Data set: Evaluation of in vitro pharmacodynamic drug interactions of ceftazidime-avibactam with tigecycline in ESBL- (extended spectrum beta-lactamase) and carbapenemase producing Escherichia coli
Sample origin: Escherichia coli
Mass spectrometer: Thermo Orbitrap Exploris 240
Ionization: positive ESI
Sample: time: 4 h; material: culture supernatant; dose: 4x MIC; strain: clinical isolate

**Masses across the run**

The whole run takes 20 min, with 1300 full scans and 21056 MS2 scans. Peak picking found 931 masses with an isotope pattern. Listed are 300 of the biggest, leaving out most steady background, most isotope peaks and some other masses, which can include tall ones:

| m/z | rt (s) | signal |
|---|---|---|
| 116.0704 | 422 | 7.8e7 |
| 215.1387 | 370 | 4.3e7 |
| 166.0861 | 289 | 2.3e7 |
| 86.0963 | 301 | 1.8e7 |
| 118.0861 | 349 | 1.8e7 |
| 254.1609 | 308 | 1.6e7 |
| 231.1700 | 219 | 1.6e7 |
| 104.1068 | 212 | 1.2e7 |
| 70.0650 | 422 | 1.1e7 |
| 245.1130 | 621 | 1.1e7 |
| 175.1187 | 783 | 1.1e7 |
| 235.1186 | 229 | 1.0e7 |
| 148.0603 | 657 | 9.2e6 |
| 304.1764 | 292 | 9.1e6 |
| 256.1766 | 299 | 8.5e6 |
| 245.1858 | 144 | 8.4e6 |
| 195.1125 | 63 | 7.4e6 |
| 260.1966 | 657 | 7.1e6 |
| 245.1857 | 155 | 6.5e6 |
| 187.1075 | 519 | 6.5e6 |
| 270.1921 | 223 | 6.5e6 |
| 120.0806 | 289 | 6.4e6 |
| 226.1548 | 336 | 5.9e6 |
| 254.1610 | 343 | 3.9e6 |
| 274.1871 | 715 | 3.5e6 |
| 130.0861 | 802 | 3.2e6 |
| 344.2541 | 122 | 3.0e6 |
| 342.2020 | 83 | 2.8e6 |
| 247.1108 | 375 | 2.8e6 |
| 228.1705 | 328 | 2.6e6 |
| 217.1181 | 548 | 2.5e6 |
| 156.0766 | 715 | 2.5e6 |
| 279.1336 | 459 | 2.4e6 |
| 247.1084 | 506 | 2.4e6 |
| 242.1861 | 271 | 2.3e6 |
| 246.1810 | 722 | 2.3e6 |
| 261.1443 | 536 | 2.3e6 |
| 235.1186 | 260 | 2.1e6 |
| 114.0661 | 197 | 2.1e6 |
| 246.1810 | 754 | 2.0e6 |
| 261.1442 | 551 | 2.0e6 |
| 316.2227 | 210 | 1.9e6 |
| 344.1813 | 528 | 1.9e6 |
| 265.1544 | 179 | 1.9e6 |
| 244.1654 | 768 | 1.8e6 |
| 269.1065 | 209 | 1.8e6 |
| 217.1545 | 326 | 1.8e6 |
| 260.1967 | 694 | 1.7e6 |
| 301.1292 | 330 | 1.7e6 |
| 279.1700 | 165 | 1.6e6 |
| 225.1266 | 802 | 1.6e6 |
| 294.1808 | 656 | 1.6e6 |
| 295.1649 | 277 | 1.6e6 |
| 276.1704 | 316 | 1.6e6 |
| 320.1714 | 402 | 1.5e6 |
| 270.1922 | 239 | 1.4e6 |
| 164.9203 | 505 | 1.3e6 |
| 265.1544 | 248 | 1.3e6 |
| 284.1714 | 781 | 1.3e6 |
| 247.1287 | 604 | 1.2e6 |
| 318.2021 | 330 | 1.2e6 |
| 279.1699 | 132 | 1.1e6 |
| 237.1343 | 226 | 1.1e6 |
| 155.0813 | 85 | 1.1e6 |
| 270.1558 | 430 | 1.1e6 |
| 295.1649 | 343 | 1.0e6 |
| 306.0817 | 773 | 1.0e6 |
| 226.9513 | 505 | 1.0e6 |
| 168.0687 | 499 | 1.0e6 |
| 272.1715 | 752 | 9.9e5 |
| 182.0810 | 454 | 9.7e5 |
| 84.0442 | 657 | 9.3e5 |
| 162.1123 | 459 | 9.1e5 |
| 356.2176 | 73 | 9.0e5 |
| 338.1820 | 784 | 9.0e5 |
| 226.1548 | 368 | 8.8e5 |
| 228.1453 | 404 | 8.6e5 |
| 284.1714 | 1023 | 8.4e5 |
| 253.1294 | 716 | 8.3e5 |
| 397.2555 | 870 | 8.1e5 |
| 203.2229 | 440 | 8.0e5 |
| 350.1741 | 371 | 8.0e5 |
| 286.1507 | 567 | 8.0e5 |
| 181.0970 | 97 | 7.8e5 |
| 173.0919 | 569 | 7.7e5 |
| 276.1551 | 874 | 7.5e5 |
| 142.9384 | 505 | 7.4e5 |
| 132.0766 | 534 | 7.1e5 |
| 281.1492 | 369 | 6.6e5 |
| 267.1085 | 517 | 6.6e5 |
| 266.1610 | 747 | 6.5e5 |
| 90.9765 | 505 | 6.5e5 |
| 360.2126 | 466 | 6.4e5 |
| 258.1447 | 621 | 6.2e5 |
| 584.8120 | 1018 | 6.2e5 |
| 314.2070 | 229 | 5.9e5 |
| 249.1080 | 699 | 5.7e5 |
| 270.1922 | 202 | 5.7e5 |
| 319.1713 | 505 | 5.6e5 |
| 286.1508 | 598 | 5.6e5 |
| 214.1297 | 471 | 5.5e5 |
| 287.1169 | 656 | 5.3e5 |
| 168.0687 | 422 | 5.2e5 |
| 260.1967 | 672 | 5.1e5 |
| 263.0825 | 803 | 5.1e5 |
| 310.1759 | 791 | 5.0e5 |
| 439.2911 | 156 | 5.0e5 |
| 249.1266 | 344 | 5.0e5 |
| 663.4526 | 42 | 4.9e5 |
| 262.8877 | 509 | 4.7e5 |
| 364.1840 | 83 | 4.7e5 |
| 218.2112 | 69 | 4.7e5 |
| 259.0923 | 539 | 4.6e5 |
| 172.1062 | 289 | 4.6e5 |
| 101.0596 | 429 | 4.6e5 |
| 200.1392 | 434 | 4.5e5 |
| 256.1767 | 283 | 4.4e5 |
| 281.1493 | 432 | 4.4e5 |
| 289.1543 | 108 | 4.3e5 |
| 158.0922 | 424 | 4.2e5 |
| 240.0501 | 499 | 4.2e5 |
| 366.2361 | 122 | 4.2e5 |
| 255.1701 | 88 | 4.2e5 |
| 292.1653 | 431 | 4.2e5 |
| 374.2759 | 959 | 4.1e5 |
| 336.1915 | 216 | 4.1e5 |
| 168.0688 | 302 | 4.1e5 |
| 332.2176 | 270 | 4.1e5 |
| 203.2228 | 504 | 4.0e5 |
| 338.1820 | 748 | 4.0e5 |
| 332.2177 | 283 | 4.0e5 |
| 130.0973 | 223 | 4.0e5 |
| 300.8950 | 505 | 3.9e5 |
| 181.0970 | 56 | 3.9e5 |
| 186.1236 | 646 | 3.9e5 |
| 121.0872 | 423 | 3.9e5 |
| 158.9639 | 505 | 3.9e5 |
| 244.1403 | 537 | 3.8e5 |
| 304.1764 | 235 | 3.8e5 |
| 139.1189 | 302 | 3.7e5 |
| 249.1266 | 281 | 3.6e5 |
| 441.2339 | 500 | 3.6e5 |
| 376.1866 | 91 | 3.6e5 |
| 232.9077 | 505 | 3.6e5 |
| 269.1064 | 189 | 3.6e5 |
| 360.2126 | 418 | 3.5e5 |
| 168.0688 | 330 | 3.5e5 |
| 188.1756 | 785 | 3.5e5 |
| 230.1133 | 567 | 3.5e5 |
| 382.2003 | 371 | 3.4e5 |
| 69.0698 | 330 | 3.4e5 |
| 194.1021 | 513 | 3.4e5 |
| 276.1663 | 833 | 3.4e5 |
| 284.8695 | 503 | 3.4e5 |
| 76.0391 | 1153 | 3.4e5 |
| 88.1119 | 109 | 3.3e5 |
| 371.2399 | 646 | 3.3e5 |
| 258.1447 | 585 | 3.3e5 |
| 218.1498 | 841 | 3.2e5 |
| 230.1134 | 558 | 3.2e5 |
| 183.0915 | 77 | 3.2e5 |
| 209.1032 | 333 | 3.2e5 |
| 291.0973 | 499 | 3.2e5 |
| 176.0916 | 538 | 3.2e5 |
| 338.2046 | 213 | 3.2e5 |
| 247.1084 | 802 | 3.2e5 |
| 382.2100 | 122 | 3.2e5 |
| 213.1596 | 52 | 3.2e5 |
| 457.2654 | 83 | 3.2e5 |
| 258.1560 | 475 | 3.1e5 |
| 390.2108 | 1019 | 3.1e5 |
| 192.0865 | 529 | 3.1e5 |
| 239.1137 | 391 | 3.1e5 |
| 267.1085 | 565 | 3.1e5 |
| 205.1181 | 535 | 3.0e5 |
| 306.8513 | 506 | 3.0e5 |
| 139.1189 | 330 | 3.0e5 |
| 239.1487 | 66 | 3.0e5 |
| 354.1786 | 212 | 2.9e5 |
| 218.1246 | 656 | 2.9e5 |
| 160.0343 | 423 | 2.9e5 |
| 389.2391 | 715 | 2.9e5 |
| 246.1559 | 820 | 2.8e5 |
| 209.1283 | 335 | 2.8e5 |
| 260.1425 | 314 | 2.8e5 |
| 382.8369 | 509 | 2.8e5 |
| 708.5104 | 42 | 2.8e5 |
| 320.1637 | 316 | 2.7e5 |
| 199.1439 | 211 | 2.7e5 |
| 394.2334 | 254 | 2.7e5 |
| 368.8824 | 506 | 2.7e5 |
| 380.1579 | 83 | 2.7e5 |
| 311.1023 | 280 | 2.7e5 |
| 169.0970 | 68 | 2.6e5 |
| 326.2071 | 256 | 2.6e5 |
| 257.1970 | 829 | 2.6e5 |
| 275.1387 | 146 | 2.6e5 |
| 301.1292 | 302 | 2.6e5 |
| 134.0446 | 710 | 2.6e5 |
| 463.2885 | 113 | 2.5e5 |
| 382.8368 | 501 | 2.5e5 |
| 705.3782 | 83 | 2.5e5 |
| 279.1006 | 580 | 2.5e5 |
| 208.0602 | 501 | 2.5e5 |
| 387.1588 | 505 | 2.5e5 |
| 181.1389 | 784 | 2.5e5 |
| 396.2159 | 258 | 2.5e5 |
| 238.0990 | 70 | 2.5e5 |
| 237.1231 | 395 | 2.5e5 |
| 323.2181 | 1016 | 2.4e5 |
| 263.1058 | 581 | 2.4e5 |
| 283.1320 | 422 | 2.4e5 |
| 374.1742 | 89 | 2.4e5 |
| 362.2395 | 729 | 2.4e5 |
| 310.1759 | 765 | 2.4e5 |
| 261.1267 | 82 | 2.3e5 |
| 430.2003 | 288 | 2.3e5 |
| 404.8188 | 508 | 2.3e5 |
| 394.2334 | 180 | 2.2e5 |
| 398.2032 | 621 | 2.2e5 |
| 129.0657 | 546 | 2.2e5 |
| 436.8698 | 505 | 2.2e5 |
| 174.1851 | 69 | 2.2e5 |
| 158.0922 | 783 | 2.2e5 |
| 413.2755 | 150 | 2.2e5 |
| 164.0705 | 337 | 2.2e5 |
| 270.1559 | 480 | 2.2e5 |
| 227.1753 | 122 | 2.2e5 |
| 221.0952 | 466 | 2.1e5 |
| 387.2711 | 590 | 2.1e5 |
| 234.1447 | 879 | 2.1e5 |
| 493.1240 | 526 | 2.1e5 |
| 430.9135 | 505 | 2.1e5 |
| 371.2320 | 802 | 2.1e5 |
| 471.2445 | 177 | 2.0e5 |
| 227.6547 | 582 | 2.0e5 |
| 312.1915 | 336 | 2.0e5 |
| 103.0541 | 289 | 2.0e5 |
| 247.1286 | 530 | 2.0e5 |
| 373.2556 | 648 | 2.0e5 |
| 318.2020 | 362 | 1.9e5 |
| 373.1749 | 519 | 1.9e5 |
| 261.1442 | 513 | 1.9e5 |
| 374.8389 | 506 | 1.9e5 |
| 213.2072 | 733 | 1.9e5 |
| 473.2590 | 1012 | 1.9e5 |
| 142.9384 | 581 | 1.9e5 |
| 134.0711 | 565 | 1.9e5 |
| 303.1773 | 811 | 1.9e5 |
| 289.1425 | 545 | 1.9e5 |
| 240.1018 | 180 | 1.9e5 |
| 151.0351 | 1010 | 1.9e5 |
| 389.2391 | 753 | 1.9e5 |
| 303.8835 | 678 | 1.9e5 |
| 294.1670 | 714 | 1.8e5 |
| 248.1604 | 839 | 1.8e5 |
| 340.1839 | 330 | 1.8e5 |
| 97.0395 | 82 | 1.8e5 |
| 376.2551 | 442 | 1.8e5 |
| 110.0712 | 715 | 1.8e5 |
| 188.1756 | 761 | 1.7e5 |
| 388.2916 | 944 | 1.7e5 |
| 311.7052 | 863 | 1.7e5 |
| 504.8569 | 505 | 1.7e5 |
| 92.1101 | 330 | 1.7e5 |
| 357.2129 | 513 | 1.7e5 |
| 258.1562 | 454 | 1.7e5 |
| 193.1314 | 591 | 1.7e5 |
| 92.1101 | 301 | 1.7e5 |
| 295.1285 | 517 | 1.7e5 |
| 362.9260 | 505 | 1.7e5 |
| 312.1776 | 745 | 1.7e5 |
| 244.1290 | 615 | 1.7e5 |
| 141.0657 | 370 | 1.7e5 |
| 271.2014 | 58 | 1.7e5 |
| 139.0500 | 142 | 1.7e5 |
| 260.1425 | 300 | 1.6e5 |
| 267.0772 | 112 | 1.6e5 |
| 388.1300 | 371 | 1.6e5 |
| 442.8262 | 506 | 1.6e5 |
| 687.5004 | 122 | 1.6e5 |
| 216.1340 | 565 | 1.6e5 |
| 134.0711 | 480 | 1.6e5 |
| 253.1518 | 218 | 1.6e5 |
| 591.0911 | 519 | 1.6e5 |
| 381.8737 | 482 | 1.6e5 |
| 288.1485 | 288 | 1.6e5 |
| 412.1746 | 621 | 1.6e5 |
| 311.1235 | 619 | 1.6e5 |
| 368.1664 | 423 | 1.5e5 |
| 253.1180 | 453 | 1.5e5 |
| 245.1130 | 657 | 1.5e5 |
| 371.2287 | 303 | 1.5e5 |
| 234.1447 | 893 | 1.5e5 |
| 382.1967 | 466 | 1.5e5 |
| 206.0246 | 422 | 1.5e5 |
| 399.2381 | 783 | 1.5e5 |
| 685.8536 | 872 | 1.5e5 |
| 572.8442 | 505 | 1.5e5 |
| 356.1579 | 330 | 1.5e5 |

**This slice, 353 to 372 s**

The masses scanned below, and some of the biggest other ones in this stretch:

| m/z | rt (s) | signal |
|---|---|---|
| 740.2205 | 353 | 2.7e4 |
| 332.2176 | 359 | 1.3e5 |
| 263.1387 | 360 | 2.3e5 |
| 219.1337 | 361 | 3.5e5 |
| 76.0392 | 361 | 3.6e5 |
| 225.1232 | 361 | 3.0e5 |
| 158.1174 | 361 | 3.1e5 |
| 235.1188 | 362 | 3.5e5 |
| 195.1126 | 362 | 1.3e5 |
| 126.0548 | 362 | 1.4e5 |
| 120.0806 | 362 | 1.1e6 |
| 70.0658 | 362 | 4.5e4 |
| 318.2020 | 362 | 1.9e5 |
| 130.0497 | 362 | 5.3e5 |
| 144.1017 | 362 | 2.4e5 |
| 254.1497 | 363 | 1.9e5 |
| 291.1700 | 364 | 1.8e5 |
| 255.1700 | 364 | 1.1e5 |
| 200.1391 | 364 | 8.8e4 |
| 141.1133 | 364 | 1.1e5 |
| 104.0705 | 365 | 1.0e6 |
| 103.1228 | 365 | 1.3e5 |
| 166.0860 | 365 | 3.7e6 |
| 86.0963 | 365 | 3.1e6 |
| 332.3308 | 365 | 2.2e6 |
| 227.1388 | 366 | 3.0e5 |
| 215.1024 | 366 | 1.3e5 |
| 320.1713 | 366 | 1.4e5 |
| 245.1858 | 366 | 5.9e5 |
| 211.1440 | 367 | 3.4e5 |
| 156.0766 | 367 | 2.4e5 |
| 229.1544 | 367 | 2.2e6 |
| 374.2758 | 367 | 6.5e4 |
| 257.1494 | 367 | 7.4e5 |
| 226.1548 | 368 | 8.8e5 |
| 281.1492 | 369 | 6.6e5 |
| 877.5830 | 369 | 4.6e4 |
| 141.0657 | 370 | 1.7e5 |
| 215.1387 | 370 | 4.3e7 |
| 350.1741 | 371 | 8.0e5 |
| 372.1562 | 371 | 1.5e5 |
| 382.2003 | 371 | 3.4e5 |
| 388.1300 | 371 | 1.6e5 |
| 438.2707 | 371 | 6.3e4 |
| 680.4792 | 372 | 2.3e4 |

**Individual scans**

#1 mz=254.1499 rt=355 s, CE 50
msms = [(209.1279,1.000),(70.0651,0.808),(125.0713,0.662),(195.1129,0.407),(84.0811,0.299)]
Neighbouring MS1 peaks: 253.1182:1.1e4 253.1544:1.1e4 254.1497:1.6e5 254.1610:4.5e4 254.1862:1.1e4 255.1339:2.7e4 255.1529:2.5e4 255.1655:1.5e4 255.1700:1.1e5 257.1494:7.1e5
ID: The ion is C12H20N3O3+.
Fragment ions:
70.0651 C4H8N+
84.0811 C5H10N+
125.0713 C6H9N2O+
195.1129 C10H15N2O2+ loss of C2H5NO
209.1279 C11H17N2O2+ loss of CH3NO

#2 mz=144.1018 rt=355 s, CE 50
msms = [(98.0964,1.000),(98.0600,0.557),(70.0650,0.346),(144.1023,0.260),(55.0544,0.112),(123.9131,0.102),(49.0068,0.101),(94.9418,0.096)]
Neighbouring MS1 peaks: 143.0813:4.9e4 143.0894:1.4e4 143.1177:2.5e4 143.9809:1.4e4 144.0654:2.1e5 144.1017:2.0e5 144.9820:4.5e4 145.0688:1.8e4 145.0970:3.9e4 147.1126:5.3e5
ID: The ion is C7H14NO2+.
Fragment ions:
49.0068 C4H+
55.0544 C4H7+ loss of C3H7NO2
70.0650 C4H8N+ loss of C3H6O2
98.0600 C5H8NO+ loss of C2H6O
98.0964 C6H12N+ loss of CH2O2
144.1023 precursor

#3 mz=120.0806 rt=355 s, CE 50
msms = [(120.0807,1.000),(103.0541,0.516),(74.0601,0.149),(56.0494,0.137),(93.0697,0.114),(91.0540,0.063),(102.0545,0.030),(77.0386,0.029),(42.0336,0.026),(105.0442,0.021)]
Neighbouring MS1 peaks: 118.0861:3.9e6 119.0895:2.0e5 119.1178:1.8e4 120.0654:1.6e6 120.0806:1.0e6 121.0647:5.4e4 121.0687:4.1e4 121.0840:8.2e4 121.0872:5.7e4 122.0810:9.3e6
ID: The ion is C8H10N+. May be an in-source fragment.
Fragment ions:
42.0336 C2H4N+ loss of C6H6
56.0494 C3H6N+ loss of C5H4
77.0386 C6H5+ loss of C2H5N
91.0540 C7H7+ loss of CH3N
93.0697 C7H9+ loss of HCN
103.0541 C8H7+ loss of NH3
120.0807 precursor

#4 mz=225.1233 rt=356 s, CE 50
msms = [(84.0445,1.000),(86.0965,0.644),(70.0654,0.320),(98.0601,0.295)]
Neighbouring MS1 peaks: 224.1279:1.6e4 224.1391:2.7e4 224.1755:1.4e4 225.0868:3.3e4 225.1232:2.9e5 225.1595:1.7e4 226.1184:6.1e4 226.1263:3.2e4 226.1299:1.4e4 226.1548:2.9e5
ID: The ion is C11H17N2O3+.
Fragment ions:
70.0654 C4H8N+
84.0445 C4H6NO+
86.0965 C5H12N+
98.0601 C5H8NO+

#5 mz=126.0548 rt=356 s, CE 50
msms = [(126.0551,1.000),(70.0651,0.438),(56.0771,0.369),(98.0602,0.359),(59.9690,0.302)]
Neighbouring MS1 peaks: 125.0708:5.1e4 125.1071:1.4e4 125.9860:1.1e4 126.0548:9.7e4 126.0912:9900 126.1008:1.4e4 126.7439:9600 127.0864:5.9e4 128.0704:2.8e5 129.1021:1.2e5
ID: The ion is C6H8NO2+.
Fragment ions:
70.0651 C4H8N+ loss of C2O2
98.0602 C5H8NO+ loss of CO
126.0551 precursor

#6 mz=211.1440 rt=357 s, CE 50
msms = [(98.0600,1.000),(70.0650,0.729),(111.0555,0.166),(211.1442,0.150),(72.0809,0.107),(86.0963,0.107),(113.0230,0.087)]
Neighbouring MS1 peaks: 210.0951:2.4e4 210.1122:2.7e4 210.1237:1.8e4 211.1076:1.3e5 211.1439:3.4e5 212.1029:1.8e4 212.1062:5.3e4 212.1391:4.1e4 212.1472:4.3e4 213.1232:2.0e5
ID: The ion is C11H19N2O2+. Class: Carboxylic acids and derivatives.
Fragment ions:
70.0650 C4H8N+
72.0809 C4H10N+
86.0963 C5H12N+
98.0600 C5H8NO+
111.0555 C5H7N2O+
211.1442 precursor

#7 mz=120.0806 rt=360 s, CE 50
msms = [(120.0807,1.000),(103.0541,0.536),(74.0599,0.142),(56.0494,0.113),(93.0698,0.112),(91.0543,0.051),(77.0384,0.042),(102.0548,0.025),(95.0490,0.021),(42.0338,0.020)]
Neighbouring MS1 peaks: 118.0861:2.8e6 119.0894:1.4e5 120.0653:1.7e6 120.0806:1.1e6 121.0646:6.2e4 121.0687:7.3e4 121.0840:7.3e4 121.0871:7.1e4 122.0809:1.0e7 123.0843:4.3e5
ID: The ion is C8H10N+. May be an in-source fragment.
Fragment ions:
56.0494 C3H6N+ loss of C5H4
77.0384 C6H5+ loss of C2H5N
91.0543 C7H7+ loss of CH3N
93.0698 C7H9+ loss of HCN
103.0541 C8H7+ loss of NH3
120.0807 precursor

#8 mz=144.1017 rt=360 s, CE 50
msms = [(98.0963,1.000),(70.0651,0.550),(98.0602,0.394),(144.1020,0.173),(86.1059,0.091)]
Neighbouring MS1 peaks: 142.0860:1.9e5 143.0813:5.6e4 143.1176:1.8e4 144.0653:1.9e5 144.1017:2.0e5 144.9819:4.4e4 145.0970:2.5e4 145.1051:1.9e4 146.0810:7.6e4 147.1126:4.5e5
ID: The ion is C7H14NO2+.
Fragment ions:
70.0651 C4H8N+ loss of C3H6O2
98.0602 C5H8NO+ loss of C2H6O
98.0963 C6H12N+ loss of CH2O2
144.1020 precursor

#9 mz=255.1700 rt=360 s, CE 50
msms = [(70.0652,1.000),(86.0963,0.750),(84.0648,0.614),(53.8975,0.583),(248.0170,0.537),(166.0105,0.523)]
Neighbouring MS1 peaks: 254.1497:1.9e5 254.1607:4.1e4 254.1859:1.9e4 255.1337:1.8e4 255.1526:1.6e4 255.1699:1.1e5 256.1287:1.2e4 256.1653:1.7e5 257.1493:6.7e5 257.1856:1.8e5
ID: Tentative composition C13H23N2O3+.

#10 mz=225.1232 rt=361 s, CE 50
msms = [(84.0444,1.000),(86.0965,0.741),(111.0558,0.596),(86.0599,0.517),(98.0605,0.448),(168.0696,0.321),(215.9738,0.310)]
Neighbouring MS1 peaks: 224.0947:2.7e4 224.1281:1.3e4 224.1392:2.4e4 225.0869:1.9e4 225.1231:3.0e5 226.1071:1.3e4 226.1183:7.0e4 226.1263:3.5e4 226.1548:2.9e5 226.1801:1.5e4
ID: The ion is C11H17N2O3+.
Fragment ions:
84.0444 C4H6NO+
86.0599 C4H8NO+
86.0965 C5H12N+
98.0605 C5H8NO+
111.0558 C5H7N2O+

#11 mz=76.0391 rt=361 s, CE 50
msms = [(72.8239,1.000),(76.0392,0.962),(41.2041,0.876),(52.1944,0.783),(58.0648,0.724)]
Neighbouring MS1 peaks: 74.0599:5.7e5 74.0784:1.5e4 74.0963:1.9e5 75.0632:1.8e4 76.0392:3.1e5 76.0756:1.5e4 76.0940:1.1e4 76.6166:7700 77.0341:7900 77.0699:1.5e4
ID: Tentative composition C2H6NO2+. A better scan would help confirm this. Much of the strong signal is not assigned to this ion.

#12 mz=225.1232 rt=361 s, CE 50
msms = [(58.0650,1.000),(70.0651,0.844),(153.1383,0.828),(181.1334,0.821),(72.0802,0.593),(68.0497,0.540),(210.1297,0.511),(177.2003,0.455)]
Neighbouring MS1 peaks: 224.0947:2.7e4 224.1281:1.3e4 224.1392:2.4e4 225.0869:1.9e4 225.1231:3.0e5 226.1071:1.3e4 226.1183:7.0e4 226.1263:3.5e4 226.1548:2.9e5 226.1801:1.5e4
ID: The ion is C11H17N2O3+.
Fragment ions:
58.0650 C3H8N+
68.0497 C4H6N+
70.0651 C4H8N+
72.0802 C4H10N+
153.1383 C9H17N2+ loss of C2O3
181.1334 C10H17N2O+ loss of CO2

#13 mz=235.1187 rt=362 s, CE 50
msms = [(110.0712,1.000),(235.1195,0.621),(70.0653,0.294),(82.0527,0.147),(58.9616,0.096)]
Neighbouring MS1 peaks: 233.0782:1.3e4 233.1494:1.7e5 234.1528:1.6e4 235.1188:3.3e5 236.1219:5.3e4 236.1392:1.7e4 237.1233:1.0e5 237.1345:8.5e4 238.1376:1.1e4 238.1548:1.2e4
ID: Cyclo(his-pro), O=C1C(Cc2cnc[nH]2)N=C(O)C2CCCN12; C11H14N4O2, [M+H]+. No standard was run.
Chance of each structure for C11H14N4O2 [M+H]+:
Cyclo(his-pro), O=C1C(Cc2cnc[nH]2)N=C(O)C2CCCN12 (96%)
something else (4%)
Fragment ions:
70.0653 C4H8N+ pyrrolinium (proline/pyrrolidine immonium)
110.0712 C5H8N3+ histidine immonium
235.1195 precursor

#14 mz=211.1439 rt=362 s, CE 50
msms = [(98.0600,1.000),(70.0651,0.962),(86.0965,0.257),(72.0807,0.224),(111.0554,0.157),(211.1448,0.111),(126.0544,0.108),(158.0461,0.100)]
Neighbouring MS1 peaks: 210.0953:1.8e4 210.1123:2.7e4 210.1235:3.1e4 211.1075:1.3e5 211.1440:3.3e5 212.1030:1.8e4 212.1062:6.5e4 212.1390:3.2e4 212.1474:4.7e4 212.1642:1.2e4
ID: The ion is C11H19N2O2+.
Fragment ions:
70.0651 C4H8N+
72.0807 C4H10N+
86.0965 C5H12N+
98.0600 C5H8NO+
111.0554 C5H7N2O+
126.0544 C6H8NO2+ loss of C5H11N
211.1448 precursor

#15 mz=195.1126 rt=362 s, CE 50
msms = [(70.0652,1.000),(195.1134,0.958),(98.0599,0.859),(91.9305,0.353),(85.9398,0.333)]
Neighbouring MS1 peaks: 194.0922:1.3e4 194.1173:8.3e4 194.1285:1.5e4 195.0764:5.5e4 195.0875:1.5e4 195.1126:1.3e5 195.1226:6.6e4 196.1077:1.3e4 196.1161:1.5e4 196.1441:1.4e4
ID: The ion is C10H15N2O2+.
Fragment ions:
70.0652 C4H8N+
98.0599 C5H8NO+ loss of C5H7NO
195.1134 precursor

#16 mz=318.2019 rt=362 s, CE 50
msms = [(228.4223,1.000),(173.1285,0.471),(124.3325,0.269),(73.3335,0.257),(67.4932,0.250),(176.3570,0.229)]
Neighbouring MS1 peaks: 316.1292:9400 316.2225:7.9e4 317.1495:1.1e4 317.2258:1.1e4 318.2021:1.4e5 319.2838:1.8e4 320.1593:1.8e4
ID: The ion is C14H28N3O5+. A better scan would help confirm this. Much of the strong signal is not assigned to this ion.

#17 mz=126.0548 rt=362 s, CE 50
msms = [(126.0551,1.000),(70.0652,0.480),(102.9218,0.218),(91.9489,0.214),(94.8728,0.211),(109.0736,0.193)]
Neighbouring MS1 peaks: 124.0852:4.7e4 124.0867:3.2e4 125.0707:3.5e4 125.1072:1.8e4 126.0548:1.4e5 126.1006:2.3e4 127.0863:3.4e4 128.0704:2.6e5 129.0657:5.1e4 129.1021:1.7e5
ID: The ion is C6H8NO2+.

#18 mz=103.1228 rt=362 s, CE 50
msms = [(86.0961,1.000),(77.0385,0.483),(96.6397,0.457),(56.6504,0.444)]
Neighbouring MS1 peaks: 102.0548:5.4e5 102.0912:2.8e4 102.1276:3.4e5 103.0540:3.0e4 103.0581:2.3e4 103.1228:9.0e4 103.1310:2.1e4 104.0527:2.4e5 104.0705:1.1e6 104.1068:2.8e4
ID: [M+H]+ of C5H14N2, probably Cadaverine, NCCCCCN.

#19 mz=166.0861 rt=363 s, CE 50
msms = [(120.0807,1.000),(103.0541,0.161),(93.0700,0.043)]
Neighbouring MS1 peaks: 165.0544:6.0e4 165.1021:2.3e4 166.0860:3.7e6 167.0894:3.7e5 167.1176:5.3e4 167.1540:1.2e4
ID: Phenylalanine, C9H11NO2, [M+H]+, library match (level 2). SMILES NC(Cc1ccccc1)C(=O)O.
Fragment ions:
93.0700 C7H9+ loss of C2H3NO2
103.0541 C8H7+ loss of CH5NO2
120.0807 C8H10N+ loss of CH2O2

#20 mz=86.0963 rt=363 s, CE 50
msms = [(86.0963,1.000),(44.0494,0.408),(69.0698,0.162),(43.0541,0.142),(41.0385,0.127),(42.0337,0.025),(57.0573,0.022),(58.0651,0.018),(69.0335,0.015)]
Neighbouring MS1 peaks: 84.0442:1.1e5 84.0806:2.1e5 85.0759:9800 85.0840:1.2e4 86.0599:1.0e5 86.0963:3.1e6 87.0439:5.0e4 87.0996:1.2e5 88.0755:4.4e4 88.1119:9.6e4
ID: The ion is C5H12N+. May be an in-source fragment.
Fragment ions:
41.0385 C3H5+ loss of C2H7N
42.0337 C2H4N+ loss of C3H8
43.0541 C3H7+ loss of C2H5N
44.0494 C2H6N+ loss of C3H6
58.0651 C3H8N+ loss of C2H4
69.0698 C5H9+ loss of NH3
86.0963 precursor

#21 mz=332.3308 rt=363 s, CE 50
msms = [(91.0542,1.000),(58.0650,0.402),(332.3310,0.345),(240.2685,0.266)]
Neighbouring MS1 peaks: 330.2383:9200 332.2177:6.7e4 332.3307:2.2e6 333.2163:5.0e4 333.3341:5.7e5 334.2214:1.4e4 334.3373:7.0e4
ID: Benzyl-dimethyl-tetradecylammonium, CCCCCCCCCCCCCC[N+](C)(C)Cc1ccccc1 or a close isomer (C23H42N, [M]+).
Fragment ions:
58.0650 C3H8N+
91.0542 C7H7+
240.2685 C16H34N+ loss of C7H8
332.3310 precursor

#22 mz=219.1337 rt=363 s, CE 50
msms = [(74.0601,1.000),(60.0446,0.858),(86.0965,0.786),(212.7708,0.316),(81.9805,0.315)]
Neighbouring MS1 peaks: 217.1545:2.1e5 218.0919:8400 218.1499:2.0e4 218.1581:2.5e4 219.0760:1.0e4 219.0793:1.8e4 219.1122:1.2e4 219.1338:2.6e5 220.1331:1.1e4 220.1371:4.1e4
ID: Ion C9H19N2O4+, likely [M+H]+ of C9H18N2O4; structure open.
Chance of each structure for C9H18N2O4 [M+H]+:
Serylleucine, CC(C)CC(NC(=O)C(N)CO)C(=O)O (36%)
something else (64%)
Fragment ions:
60.0446 C2H6NO+
74.0601 C3H8NO+
86.0965 C5H12N+

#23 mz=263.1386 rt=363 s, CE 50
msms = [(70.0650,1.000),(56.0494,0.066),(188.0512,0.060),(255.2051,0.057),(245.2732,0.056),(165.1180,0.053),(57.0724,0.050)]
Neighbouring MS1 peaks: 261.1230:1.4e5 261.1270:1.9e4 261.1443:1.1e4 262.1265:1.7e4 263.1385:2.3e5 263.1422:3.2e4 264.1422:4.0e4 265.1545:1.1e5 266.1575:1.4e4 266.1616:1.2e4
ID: Tentative composition C14H19N2O3+.
Fragment ions:
56.0494 C3H6N+
70.0650 C4H8N+

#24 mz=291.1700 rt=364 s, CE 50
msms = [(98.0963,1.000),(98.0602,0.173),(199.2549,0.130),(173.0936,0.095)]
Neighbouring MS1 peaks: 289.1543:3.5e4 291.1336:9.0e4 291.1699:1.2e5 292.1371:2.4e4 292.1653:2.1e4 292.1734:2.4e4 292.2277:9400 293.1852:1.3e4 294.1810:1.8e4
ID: Tentative composition C16H23N2O3+.
Chance of each structure for C16H22N2O3 [M+H]+:
ethyl piperidinoacetylaminobenzoate, CCOC(=O)c1ccc(NC(=O)CN2CCCCC2)cc1 (30%)
something else (70%)
Fragment ions:
98.0602 C5H8NO+
98.0963 C6H12N+

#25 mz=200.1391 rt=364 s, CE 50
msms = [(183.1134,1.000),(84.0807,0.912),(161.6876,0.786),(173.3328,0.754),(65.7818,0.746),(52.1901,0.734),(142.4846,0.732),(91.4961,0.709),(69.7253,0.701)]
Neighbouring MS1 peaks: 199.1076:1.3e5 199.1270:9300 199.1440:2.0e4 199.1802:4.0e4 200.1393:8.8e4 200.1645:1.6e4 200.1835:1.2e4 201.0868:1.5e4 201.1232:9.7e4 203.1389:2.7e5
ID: The ion is C9H18N3O2+. Much of the strong signal is not assigned to this ion.

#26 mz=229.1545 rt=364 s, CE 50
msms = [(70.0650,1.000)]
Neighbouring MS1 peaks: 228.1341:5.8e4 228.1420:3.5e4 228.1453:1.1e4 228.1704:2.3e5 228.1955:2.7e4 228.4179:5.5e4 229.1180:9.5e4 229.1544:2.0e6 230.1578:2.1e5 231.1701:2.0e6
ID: Ion C11H21N2O3+, likely [M+H]+ of C11H20N2O3; structure open.
Fragment ions:
70.0650 C4H8N+

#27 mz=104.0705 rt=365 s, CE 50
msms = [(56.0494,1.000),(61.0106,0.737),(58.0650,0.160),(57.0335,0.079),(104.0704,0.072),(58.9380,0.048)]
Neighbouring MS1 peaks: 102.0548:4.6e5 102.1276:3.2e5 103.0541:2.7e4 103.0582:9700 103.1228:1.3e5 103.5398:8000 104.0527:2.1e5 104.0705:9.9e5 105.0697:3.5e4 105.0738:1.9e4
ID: Ion C4H10NO2+, likely [M+H]+ of C4H9NO2; structure open.
Chance of each structure for C4H9NO2 [M+H]+:
(3-aminooxetan-3-yl)methanol, NC1(CO)COC1 (11%)
something else (89%)
Fragment ions:
56.0494 C3H6N+ loss of CH4O2
57.0335 C3H5O+ loss of CH5NO
58.0650 C3H8N+ loss of CH2O2
104.0704 precursor

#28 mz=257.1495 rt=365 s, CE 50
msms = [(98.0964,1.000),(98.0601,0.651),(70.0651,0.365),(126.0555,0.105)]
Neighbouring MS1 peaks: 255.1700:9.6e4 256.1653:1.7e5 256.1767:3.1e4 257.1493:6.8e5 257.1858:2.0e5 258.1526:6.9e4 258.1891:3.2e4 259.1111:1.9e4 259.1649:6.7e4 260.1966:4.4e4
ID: Ion C12H21N2O4+, likely [M+H]+ of C12H20N2O4; structure open.
Fragment ions:
70.0651 C4H8N+
98.0601 C5H8NO+
98.0964 C6H12N+
126.0555 C6H8NO2+

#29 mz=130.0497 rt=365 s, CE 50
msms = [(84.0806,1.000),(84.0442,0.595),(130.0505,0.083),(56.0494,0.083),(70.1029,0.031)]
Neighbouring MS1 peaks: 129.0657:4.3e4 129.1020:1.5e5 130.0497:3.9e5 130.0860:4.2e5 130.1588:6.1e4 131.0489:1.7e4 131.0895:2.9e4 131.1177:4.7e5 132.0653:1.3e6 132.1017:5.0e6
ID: The ion is C5H8NO3+. Much of the strong signal is not assigned to this ion. The spectrum may be mixed.

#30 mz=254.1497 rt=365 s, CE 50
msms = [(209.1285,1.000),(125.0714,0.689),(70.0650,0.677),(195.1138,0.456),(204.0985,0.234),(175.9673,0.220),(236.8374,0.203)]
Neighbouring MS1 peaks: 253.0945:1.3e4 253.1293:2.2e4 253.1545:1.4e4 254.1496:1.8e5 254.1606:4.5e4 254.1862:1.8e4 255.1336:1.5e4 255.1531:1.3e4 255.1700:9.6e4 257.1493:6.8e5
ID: Tentative composition C12H20N3O3+.
Fragment ions:
70.0650 C4H8N+
125.0714 C6H9N2O+
209.1285 C11H17N2O2+ loss of CH3NO

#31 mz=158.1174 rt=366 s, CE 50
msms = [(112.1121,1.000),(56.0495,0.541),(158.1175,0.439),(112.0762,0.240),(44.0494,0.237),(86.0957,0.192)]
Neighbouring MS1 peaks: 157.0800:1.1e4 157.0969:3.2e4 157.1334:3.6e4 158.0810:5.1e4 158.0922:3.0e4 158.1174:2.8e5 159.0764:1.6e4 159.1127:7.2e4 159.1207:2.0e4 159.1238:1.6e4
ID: Ion C8H16NO2+, likely [M+H]+ of C8H15NO2; structure open.
Fragment ions:
44.0494 C2H6N+
56.0495 C3H6N+
86.0957 C5H12N+ loss of C3H4O2
112.0762 C6H10NO+ loss of C2H6O
112.1121 C7H14N+ loss of CH2O2
158.1175 precursor

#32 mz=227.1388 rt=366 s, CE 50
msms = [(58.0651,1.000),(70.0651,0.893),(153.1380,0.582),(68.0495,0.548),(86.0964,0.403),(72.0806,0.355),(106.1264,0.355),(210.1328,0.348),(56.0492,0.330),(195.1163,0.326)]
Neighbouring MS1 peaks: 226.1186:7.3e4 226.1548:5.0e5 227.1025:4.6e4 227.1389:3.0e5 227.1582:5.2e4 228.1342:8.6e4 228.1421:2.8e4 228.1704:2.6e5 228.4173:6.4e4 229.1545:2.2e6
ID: Ion C11H19N2O3+, likely [M+H]+ of C11H18N2O3; structure open.
Chance of each structure for C11H18N2O3 [M+H]+:
cyclo(L-Leu-L-4-Hyp), CC(C)CC1NC(=O)C2CC(O)CN2C1=O (12%)
CC(C)CC1NC(=O)C2C(O)CCN2C1=O (10%)
CCC(C)C1NC(=O)C2C(O)CCN2C1=O (7%)
CCC(C)C1NC(=O)C2CCC(O)N2C1=O (4%)
Staphyloamide A, CCC(C)C1NC(=O)C2(O)CCCN2C1=O (4%)
something else (63%)
Fragment ions:
56.0492 C3H6N+
58.0651 C3H8N+
68.0495 C4H6N+
70.0651 C4H8N+
72.0806 C4H10N+
86.0964 C5H12N+
153.1380 C9H17N2+ loss of C2H2O3

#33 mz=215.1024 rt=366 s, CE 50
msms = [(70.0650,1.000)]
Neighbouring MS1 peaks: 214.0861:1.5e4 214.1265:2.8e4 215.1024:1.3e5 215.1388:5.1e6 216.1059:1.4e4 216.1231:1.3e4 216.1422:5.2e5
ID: Ion C9H15N2O4+, likely [M+H]+ of C9H14N2O4; structure open. A better scan would help confirm this. The spectrum may be mixed.
Fragment ions:
70.0650 C4H8N+

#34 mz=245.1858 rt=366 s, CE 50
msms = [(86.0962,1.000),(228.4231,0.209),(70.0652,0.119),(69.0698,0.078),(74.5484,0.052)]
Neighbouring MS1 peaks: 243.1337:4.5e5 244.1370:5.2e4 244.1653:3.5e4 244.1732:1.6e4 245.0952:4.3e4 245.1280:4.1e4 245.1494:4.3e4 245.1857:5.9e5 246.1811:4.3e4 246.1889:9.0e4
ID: Tentatively H-Leu-Ile-OH, CCC(C)C(NC(=O)C(N)CC(C)C)C(=O)O or a related isomer (C12H24N2O3, [M+H]+).
Fragment ions:
69.0698 C5H9+
70.0652 C4H8N+
86.0962 C5H12N+

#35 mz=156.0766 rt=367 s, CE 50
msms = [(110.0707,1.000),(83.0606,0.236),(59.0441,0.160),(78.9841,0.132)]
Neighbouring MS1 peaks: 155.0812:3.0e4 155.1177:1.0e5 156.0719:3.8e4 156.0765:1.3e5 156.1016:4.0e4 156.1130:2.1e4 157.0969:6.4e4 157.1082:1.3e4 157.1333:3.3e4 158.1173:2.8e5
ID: Tentatively histidine, NC(Cc1c[nH]cn1)C(=O)O or a related isomer (C6H9N3O2, [M+H]+).
Chance of each structure for C6H9N3O2 [M+H]+:
histidine, NC(Cc1c[nH]cn1)C(=O)O (33%)
something else (67%)
Fragment ions:
83.0606 C4H7N2+ loss of C2H3NO2
110.0707 C5H8N3+ loss of CH2O2

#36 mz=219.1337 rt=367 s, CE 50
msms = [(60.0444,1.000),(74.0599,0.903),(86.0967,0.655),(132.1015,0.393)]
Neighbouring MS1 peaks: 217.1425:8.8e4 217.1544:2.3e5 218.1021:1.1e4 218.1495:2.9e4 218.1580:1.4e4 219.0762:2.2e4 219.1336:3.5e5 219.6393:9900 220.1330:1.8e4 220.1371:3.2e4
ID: Tentatively Serylleucine, CC(C)CC(NC(=O)C(N)CO)C(=O)O or a related isomer (C9H18N2O4, [M+H]+).
Chance of each structure for C9H18N2O4 [M+H]+:
Serylleucine, CC(C)CC(NC(=O)C(N)CO)C(=O)O (36%)
something else (64%)
Fragment ions:
60.0444 C2H6NO+
74.0599 C3H8NO+
86.0967 C5H12N+
132.1015 C6H14NO2+ loss of C3H5NO2

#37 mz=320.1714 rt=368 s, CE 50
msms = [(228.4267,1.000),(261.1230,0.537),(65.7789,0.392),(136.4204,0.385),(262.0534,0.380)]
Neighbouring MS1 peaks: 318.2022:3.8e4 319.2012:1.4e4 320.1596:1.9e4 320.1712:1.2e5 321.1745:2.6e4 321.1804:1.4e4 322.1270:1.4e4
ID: The ion is C15H22N5O3+. A better scan would help confirm this. Much of the strong signal is not assigned to this ion.

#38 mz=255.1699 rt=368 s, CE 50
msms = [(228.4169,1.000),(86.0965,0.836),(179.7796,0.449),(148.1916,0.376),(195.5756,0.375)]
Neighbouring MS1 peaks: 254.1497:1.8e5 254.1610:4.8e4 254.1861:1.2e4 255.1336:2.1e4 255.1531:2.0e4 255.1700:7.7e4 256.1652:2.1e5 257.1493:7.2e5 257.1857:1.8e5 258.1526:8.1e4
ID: Tentative composition C13H23N2O3+. A better scan would help confirm this. Much of the strong signal is not assigned to this ion.

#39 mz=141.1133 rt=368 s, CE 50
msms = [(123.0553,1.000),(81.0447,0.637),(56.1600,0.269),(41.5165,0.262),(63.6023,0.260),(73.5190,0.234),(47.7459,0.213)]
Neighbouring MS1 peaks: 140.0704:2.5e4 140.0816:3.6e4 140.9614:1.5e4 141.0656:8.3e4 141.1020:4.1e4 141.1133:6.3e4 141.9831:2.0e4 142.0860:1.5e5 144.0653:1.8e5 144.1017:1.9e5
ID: The ion is C6H13N4+. A better scan would help confirm this. Much of the strong signal is not assigned to this ion. The spectrum may be mixed.

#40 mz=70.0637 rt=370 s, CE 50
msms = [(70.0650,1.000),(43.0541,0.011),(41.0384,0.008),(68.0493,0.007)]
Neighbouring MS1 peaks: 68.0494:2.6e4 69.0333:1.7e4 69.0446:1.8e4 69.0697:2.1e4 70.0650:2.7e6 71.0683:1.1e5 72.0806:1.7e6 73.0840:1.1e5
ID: Tentative composition C4H8N+.
Fragment ions:
41.0384 C3H5+ loss of CH3N
43.0541 C3H7+ loss of HCN
70.0650 precursor

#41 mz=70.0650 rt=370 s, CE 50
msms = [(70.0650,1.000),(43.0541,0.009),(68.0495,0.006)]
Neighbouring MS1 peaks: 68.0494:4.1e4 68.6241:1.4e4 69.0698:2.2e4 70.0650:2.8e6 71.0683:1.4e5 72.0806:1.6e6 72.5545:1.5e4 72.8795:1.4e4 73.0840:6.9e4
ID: The ion is C4H8N+.
Fragment ions:
43.0541 C3H7+ loss of HCN
70.0650 precursor

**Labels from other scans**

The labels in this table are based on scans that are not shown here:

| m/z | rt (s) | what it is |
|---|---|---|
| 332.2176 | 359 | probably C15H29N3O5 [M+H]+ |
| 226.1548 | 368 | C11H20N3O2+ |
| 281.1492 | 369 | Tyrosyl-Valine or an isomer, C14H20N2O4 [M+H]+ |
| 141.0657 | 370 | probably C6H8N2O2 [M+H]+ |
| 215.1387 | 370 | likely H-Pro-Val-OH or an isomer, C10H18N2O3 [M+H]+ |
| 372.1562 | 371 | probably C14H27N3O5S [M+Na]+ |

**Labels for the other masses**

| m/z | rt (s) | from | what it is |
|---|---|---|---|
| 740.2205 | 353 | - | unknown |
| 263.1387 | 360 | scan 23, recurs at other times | tentatively C14H19N2O3+ (perhaps background, or a peak's tail) |
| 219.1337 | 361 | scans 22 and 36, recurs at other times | tentatively Serylleucine or an isomer, C9H18N2O4 [M+H]+ (perhaps background, or a peak's tail) |
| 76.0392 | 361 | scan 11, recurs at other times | tentatively C2H6NO2+ (the spectrum may be mixed) (perhaps background, or a peak's tail) |
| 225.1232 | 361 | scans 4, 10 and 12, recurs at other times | C11H17N2O3+ (perhaps background, or a peak's tail) |
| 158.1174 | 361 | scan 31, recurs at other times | probably C8H15NO2 [M+H]+ (perhaps background, or a peak's tail) |
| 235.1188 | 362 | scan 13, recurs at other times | Cyclo(his-pro), C11H14N4O2 [M+H]+ (perhaps background, or a peak's tail) |
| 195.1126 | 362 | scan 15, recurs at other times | C10H15N2O2+ (perhaps background, or a peak's tail) |
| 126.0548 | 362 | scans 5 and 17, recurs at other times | C6H8NO2+ (perhaps background, or a peak's tail) |
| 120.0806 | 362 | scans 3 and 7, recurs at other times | C8H10N+ (perhaps background, or a peak's tail) |
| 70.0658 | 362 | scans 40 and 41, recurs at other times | tentatively C4H8N+ (perhaps background, or a peak's tail) |
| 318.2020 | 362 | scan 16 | probably C14H28N3O5+ (the spectrum may be mixed) |
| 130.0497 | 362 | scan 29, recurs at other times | probably C5H8NO3+ (the spectrum may be mixed) (perhaps background, or a peak's tail) |
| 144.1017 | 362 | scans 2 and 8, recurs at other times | C7H14NO2+ (perhaps background, or a peak's tail) |
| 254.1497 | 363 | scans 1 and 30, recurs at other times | C12H20N3O3+ (perhaps background, or a peak's tail) |
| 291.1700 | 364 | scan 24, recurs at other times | tentatively C16H23N2O3+ (perhaps background, or a peak's tail) |
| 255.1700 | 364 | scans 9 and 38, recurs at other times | tentatively C13H23N2O3+ (perhaps background, or a peak's tail) |
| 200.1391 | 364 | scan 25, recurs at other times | probably C9H18N3O2+ (the spectrum may be mixed) (perhaps background, or a peak's tail) |
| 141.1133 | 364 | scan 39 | probably C6H13N4+ (the spectrum may be mixed) |
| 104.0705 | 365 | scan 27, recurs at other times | probably C4H9NO2 [M+H]+ (perhaps background, or a peak's tail) |
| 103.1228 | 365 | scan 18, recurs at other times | likely Cadaverine, C5H14N2 [M+H]+ (perhaps background, or a peak's tail) |
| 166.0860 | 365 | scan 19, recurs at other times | putatively Phenylalanine, C9H11NO2 [M+H]+ (perhaps background, or a peak's tail) |
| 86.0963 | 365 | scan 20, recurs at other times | C5H12N+ (perhaps background, or a peak's tail) |
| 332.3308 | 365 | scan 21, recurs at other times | Benzyl-dimethyl-tetradecylammonium or an isomer, C23H42N [M]+, usually a lab contaminant (perhaps background, or a peak's tail) |
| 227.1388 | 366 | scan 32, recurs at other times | probably C11H18N2O3 [M+H]+ (perhaps background, or a peak's tail) |
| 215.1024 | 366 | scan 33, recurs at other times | probably C9H14N2O4 [M+H]+ (the spectrum may be mixed) (perhaps background, or a peak's tail) |
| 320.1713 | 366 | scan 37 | probably C15H22N5O3+ (the spectrum may be mixed) |
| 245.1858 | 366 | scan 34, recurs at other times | tentatively H-Leu-Ile-OH or an isomer, C12H24N2O3 [M+H]+ (perhaps background, or a peak's tail) |
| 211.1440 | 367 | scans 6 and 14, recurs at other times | C11H19N2O2+ (perhaps background, or a peak's tail) |
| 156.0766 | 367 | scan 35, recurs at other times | tentatively histidine or an isomer, C6H9N3O2 [M+H]+ (perhaps background, or a peak's tail) |
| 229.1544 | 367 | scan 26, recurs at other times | probably C11H20N2O3 [M+H]+ (perhaps background, or a peak's tail) |
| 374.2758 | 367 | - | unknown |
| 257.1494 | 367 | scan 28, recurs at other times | probably C12H20N2O4 [M+H]+ (perhaps background, or a peak's tail) |
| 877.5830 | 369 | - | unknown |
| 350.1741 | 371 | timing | probably [M+H]+ of the molecule that gives 372.1562 (C14H27N3O5S) |
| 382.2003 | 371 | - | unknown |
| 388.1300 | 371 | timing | probably [M+K]+ of the molecule that gives 372.1562 (C14H27N3O5S) |
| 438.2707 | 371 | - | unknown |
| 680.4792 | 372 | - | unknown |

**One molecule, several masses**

- At 371 s, 3 masses probably come from one molecule, C14H27N3O5S: 372.1562 [M+Na]+, 350.1741 [M+H]+ and 388.1300 [M+K]+.